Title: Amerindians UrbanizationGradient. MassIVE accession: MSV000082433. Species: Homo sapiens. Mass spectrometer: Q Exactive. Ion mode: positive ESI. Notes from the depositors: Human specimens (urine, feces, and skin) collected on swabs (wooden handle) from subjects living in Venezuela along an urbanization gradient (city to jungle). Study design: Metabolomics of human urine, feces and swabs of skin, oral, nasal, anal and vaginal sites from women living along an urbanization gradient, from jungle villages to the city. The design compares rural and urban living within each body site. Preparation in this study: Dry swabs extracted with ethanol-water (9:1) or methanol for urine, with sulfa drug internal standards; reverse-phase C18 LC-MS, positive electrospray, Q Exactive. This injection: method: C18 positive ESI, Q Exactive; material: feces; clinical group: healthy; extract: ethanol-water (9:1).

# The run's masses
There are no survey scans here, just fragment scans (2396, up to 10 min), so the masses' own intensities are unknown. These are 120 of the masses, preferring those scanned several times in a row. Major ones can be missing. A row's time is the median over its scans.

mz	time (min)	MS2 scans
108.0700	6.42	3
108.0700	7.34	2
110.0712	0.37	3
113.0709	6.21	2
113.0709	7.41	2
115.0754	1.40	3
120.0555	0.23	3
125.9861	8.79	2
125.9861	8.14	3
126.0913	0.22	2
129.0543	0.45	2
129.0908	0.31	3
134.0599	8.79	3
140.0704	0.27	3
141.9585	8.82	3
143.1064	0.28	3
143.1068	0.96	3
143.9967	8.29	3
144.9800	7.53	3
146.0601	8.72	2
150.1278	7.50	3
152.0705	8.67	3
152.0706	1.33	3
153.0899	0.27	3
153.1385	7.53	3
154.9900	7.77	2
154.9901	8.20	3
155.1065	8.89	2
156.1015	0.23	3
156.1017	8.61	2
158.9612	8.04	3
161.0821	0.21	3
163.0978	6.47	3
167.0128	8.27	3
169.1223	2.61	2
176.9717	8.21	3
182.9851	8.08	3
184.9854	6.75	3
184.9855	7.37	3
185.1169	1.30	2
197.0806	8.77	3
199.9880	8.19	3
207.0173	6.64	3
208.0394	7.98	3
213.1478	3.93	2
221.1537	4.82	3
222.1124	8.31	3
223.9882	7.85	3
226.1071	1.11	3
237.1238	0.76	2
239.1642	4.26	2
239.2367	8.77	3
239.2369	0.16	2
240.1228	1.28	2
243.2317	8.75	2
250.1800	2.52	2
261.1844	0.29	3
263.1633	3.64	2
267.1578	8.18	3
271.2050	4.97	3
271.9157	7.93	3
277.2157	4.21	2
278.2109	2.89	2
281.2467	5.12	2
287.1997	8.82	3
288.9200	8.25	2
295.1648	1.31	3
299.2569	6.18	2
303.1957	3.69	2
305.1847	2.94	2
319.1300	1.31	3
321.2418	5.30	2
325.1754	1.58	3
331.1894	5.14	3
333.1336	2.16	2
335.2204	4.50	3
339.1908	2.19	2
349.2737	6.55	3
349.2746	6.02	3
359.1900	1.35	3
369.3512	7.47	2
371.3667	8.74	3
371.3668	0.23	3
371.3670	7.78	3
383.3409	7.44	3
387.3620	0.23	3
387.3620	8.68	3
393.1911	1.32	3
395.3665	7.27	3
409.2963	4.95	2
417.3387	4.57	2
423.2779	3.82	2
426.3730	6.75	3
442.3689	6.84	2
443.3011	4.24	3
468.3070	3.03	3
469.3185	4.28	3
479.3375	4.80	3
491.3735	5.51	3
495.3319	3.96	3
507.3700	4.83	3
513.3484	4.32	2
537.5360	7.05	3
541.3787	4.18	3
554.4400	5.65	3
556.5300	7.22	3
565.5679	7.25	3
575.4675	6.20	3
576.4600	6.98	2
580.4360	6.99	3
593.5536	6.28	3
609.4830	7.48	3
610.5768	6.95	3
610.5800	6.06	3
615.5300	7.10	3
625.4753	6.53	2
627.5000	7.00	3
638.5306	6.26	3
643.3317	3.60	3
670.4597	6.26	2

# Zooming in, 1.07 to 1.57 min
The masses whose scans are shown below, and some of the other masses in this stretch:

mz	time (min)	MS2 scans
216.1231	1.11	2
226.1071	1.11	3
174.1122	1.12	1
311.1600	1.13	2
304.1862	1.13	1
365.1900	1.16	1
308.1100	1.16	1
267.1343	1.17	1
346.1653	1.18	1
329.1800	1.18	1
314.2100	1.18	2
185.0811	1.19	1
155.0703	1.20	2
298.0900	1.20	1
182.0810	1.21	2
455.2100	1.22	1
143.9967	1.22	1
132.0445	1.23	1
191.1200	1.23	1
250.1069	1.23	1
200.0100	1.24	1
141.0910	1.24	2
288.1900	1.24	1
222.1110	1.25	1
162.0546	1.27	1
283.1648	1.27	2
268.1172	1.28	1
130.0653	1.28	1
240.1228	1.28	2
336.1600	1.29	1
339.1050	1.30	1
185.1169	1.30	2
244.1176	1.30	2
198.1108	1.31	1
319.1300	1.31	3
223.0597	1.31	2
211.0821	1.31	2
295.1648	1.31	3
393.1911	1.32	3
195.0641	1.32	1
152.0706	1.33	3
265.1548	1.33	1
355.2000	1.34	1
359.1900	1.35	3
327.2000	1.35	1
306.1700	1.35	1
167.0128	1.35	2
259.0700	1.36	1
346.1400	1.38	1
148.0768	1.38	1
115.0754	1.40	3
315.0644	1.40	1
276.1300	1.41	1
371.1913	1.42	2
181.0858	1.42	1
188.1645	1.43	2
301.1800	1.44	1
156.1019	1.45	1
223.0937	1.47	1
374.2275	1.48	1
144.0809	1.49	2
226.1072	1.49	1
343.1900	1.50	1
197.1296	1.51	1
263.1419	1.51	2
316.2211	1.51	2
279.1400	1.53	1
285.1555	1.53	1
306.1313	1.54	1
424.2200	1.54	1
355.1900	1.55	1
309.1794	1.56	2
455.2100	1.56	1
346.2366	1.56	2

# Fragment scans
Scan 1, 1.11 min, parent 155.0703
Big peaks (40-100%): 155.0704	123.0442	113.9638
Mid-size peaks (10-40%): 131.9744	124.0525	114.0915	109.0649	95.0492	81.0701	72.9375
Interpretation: C8H11O3+; most likely C8H10O3 as [M+H]+. No structure assigned.

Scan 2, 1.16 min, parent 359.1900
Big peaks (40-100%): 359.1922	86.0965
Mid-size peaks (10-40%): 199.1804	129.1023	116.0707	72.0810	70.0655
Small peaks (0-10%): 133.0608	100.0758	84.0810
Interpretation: Best ion formula, uncertain: C15H27N4O6+.

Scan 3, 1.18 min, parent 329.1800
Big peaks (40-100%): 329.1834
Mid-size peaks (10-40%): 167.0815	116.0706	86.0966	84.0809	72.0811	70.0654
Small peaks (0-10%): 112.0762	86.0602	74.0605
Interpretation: By mass alone: 116.0706 C5H10NO2+, 86.0966 C5H12N+, 84.0809 C5H10N+, 72.0811 C4H10N+, 70.0654 C4H8N+. Commonly read as 86.0966 (leucine or isoleucine immonium), 84.0809 (lysine or pipecolate immonium), 70.0654 (proline immonium), though other structures fit. No confident formula. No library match.

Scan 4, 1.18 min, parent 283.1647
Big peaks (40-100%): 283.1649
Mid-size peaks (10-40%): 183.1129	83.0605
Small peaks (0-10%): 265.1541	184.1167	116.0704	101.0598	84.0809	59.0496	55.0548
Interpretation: Best ion formula, uncertain: C14H23N2O4+.
Possible structures for C14H23N2O4 [M]+ (probability): Cc1n(CCCCC(=O)O)cc[n+]1CCCCC(=O)O (in silico) (0.16); something else (0.84)

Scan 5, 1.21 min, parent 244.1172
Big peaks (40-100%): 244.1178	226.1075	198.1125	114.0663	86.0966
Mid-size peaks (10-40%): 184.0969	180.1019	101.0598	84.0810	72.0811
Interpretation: C11H18NO5+; most likely C11H17NO5 as [M+H]+. No structure assigned. Likely class: Carboxylic acids and derivatives.
Possible structures for C11H17NO5 [M+H]+ (probability): CC(C)C(NC(=O)CC=CCC(=O)O)C(=O)O (in silico) (0.11); something else (0.89)

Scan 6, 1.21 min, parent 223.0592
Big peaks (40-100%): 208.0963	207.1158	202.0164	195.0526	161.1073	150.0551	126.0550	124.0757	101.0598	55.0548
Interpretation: By mass alone: 55.0548 C4H7+. No confident formula. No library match.

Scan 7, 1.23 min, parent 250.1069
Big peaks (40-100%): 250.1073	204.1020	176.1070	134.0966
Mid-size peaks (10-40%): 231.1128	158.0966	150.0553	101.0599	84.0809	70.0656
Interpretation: The ion is C13H16NO4+.

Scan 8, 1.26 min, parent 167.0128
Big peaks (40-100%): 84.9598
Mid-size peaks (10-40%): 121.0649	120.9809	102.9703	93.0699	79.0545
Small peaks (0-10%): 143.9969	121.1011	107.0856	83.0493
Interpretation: Probably not a sample metabolite as such: calcium adduct ion, CaC5H7N2O2+. This scan alone may not settle the call.

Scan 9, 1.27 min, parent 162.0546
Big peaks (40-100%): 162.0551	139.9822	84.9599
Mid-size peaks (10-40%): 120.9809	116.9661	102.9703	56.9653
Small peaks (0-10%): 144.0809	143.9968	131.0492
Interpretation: Best ion formula, uncertain: C9H8NO2+. This scan alone may not settle the call. Some main peaks are unassigned, so the spectrum may be mixed.

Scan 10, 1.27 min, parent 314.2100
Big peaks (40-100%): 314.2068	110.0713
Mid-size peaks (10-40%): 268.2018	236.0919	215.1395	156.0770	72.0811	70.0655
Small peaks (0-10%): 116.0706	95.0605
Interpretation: By mass alone: 116.0706 C5H10NO2+, 95.0605 C5H7N2+, 72.0811 C4H10N+, 70.0655 C4H8N+. Commonly read as 70.0655 (proline immonium), though other structures fit. No confident formula. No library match.

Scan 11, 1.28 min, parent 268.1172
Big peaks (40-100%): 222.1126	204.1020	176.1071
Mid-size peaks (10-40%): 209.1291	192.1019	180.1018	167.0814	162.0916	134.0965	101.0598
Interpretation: The ion is C13H18NO5+.

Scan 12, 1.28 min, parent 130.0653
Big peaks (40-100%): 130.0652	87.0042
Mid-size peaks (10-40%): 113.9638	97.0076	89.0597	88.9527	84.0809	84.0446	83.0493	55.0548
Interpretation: Best ion formula, uncertain: C9H8N+. This scan alone may not settle the call. Some main peaks are unassigned, so the spectrum may be mixed.

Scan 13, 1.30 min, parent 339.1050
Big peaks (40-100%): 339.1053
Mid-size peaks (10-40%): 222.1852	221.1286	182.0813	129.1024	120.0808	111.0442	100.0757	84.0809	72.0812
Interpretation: By mass alone: 120.0808 C8H10N+, 84.0809 C5H10N+, 72.0812 C4H10N+. Commonly read as 120.0808 (phenylalanine immonium), 84.0809 (lysine or pipecolate immonium), though other structures fit. No confident formula. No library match.

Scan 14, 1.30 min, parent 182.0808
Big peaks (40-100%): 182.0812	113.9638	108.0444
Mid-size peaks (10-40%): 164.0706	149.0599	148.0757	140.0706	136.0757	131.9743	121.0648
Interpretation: Losses from the precursor: H2O to 164.0706, C2H2O to 140.0706, CH2O2 to 136.0757. C9H12NO3+; most likely C9H11NO3 as [M+H]+. No structure assigned.
Possible structures for C9H11NO3 [M+H]+ (probability): Tyrosine, NC(Cc1ccc(O)cc1)C(=O)O (0.15); something else (0.85)

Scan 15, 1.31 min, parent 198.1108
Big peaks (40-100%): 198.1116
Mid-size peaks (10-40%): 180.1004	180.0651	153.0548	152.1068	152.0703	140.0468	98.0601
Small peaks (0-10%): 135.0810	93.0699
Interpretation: Losses from the precursor: H2O to 180.1004, C2H6O to 152.0703. Best ion formula, uncertain: C10H16NO3+. This scan alone may not settle the call.

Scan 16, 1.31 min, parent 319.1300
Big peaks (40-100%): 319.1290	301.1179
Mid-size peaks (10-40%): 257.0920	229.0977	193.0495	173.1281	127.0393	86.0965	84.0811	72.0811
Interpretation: By mass alone: 86.0965 C5H12N+, 84.0811 C5H10N+, 72.0811 C4H10N+. Ranked ion formulas (unconfirmed): C16H19N2O5+ 0.48. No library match.

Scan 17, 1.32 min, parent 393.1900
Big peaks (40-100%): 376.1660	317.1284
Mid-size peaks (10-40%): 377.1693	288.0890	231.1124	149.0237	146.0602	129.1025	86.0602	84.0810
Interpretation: Losses from the precursor: NH3 to 376.1660. Best ion formula, uncertain: C22H25N4O3+. This scan alone may not settle the call.
Possible structures for C22H21N3O3 [M+NH4]+ (probability): COc1ccc2[nH]c(C=C3C(=O)Nc4ccccc43)c(CCNC(C)=O)c2c1 (in silico) (0.11); something else (0.89)

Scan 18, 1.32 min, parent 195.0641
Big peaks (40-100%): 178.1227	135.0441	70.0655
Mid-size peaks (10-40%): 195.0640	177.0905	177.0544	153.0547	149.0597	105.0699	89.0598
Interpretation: Losses from the precursor: H2O to 177.0544, C2H2O to 153.0547, CH2O2 to 149.0597, C2H4O2 to 135.0441. By mass alone: 105.0699 C8H9+, 89.0598 C4H9O2+. Commonly read as 89.0598 (polyethylene glycol unit), though other structures fit. No confident formula. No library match.

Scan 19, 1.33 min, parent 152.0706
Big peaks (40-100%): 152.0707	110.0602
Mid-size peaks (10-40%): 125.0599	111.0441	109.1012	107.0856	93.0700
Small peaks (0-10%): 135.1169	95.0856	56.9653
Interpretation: Losses from the precursor: HCN to 125.0599, C2H2O to 110.0602. C8H10NO2+; most likely C8H9NO2 as [M+H]+. No structure assigned.
Possible structures for C8H9NO2 [M+H]+ (probability): Acetaminophen, CC(=O)Nc1ccc(O)cc1 (0.34); 3-Acetamidophenol, CC(=O)Nc1cccc(O)c1 (0.13); N-(6-oxocyclohexa-1,4-dien-1-yl)acetamide, CC(=O)NC1=CCC=CC1=O (0.03); something else (0.50)

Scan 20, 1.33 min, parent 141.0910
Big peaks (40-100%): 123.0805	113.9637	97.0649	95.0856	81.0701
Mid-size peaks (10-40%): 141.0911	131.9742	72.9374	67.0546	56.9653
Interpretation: Losses from the precursor: H2O to 123.0805, CH2O2 to 95.0856, C2H4O2 to 81.0701. C8H13O2+; most likely C8H12O2 as [M+H]+. No structure assigned.

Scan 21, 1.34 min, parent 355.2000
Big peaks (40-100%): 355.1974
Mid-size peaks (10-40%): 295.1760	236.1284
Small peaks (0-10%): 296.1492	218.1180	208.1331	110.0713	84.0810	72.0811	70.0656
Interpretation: By mass alone: 84.0810 C5H10N+, 72.0811 C4H10N+, 70.0656 C4H8N+. Commonly read as 84.0810 (lysine or pipecolate immonium), 70.0656 (proline immonium), though other structures fit. No confident formula. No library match.

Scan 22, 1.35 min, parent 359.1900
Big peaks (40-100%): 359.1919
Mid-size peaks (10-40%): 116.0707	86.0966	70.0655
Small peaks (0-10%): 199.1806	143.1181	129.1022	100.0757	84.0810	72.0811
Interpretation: By mass alone: 116.0707 C5H10NO2+, 86.0966 C5H12N+, 84.0810 C5H10N+, 72.0811 C4H10N+, 70.0655 C4H8N+. Commonly read as 86.0966 (leucine or isoleucine immonium), 84.0810 (lysine or pipecolate immonium), 70.0655 (proline immonium), though other structures fit. No confident formula. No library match.

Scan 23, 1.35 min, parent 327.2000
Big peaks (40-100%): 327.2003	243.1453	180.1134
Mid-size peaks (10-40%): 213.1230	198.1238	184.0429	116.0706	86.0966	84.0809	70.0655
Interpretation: By mass alone: 116.0706 C5H10NO2+, 86.0966 C5H12N+, 84.0809 C5H10N+, 70.0655 C4H8N+. Commonly read as 86.0966 (leucine or isoleucine immonium), 84.0809 (lysine or pipecolate immonium), 70.0655 (proline immonium), though other structures fit. No confident formula. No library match.

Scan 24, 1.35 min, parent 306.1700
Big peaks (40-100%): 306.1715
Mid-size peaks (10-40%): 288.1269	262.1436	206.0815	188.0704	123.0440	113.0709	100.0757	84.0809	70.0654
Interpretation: C17H24NO4+; most likely C17H23NO4 as [M+H]+. No structure assigned.

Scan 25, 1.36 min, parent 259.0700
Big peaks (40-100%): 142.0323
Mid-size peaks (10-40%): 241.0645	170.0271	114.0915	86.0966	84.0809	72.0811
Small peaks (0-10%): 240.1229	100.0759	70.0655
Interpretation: By mass alone: 84.0809 C5H10N+, 72.0811 C4H10N+, 70.0655 C4H8N+. No confident formula. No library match.

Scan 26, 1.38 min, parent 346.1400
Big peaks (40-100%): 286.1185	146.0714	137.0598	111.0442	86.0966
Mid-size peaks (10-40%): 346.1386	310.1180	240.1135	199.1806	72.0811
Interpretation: Losses from the precursor: 2 H2O to 310.1180, C2H4O2 to 286.1185. C17H20N3O5+; most likely C17H19N3O5 as [M+H]+. No structure assigned.

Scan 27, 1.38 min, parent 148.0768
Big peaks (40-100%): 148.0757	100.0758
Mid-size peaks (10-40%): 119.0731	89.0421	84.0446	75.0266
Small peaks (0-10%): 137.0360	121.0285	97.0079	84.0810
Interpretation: Best ion formula, uncertain: C9H10NO+. This scan alone may not settle the call.

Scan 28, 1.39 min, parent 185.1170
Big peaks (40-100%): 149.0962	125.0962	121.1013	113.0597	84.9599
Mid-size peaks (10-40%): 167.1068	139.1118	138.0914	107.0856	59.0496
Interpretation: Losses from the precursor: H2O to 167.1068, 2 H2O to 149.0962, CH2O2 to 139.1118, C2H4O2 to 125.0962. C10H17O3+; most likely C10H16O3 as [M+H]+. No structure assigned.

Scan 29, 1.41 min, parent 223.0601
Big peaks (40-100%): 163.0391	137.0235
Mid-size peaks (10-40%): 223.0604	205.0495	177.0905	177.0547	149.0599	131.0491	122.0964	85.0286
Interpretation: Losses from the precursor: H2O to 205.0495, CH2O2 to 177.0547, C2H4O2 to 163.0391, C2H2O3 to 149.0599. By mass alone: 85.0286 C4H5O2+. No confident formula. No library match.

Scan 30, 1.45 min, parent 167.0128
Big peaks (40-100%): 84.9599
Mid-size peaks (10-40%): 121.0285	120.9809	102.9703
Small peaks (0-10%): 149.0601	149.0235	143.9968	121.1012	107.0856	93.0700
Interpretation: Probably not a sample metabolite as such: calcium adduct ion, CaC5H7N2O2+. This scan alone may not settle the call.

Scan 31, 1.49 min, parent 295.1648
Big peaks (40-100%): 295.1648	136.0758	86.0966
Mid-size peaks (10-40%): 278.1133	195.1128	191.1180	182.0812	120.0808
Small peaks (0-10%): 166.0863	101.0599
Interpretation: [M+H]+ of C15H22N2O4; probably H-Leu-Tyr-OH, CC(C)CC(N)C(=O)NC(Cc1ccc(O)cc1)C(=O)O or a near isomer. This scan alone may not settle the call.
Possible structures for C15H22N2O4 [M+H]+ (probability): H-Leu-Tyr-OH, CC(C)CC(N)C(=O)NC(Cc1ccc(O)cc1)C(=O)O (0.42); Ile-Tyr, CCC(C)C(N)C(=O)NC(Cc1ccc(O)cc1)C(=O)O (0.07); something else (0.51)

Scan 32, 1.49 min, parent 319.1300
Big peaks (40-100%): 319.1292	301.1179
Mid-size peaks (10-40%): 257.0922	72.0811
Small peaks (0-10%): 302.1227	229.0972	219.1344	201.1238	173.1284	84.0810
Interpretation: Best ion formula, uncertain: C16H19N2O5+. This scan alone may not settle the call.

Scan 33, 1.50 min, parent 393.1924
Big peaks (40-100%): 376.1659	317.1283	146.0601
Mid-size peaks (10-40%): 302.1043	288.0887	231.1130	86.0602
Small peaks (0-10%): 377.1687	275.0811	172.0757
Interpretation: Losses from the precursor: NH3 to 376.1659. Best ion formula, uncertain: C22H25N4O3+.
Possible structures for C22H21N3O3 [M+NH4]+ (probability): COc1ccc2[nH]c(C=C3C(=O)Nc4ccccc43)c(CCNC(C)=O)c2c1 (in silico) (0.17); something else (0.83)

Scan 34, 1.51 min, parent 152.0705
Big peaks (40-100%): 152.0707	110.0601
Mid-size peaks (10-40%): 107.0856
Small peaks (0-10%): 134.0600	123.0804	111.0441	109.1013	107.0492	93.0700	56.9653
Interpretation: Losses from the precursor: C2H2O to 110.0601. C8H10NO2+; most likely C8H9NO2 as [M+H]+. No structure assigned.
Possible structures for C8H9NO2 [M+H]+ (probability): Acetaminophen, CC(=O)Nc1ccc(O)cc1 (0.35); 3-Acetamidophenol, CC(=O)Nc1cccc(O)c1 (0.13); N-(6-oxocyclohexa-1,4-dien-1-yl)acetamide, CC(=O)NC1=CCC=CC1=O (0.03); something else (0.49)

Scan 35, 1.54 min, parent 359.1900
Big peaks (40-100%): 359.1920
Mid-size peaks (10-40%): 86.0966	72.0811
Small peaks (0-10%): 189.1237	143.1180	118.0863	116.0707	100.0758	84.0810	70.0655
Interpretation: By mass alone: 118.0863 C5H12NO2+, 116.0707 C5H10NO2+, 86.0966 C5H12N+, 72.0811 C4H10N+, 70.0655 C4H8N+. Commonly read as 86.0966 (leucine or isoleucine immonium), 70.0655 (proline immonium), though other structures fit. No confident formula. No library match.

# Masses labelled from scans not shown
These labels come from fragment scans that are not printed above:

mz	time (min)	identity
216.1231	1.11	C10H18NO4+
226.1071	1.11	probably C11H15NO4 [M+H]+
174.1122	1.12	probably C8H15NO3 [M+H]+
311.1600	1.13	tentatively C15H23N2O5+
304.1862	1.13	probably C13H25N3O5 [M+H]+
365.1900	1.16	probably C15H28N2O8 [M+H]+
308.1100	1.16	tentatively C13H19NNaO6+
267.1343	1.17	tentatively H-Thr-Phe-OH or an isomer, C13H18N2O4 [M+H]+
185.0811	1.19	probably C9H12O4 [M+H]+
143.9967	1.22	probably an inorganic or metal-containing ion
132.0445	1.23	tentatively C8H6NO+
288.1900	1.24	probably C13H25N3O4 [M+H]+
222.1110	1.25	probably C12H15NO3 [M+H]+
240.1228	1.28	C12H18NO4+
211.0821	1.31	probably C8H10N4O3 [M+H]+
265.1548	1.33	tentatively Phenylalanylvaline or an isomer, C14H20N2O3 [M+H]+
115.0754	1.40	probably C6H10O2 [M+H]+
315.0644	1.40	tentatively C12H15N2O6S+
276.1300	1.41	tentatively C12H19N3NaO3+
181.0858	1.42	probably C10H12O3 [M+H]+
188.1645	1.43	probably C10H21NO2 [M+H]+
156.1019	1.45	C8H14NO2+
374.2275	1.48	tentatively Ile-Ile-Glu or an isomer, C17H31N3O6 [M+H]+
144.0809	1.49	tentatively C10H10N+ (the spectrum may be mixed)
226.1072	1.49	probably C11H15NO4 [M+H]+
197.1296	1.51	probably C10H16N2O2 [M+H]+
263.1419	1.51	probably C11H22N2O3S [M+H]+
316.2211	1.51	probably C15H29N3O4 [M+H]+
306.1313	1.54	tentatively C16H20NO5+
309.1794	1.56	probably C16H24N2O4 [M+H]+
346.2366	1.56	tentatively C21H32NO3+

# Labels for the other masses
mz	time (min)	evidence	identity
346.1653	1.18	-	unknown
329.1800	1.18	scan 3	unknown
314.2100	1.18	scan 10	unknown
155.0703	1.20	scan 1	probably C8H10O3 [M+H]+
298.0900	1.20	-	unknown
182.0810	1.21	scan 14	probably C9H11NO3 [M+H]+
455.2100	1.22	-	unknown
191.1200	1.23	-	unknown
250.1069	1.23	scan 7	C13H16NO4+
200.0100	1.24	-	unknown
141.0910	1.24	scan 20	probably C8H12O2 [M+H]+
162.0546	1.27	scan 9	tentatively C9H8NO2+ (the spectrum may be mixed)
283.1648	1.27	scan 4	tentatively C14H23N2O4+
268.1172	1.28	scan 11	C13H18NO5+
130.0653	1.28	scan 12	tentatively C9H8N+ (the spectrum may be mixed)
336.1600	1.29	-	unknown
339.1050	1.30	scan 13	unknown
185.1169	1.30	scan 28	probably C10H16O3 [M+H]+
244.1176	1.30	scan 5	probably C11H17NO5 [M+H]+
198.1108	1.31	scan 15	tentatively C10H16NO3+
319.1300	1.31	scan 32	tentatively C16H19N2O5+
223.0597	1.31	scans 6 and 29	unknown
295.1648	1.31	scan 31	likely H-Leu-Tyr-OH or an isomer, C15H22N2O4 [M+H]+
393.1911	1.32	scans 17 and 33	tentatively C22H25N4O3+
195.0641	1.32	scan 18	unknown
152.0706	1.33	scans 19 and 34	probably C8H9NO2 [M+H]+
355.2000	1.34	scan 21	unknown
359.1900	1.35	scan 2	tentatively C15H27N4O6+
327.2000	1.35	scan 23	unknown
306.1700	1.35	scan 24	probably C17H23NO4 [M+H]+
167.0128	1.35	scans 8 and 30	probably a calcium adduct ion
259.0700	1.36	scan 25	unknown
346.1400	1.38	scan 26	probably C17H19N3O5 [M+H]+
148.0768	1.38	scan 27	tentatively C9H10NO+
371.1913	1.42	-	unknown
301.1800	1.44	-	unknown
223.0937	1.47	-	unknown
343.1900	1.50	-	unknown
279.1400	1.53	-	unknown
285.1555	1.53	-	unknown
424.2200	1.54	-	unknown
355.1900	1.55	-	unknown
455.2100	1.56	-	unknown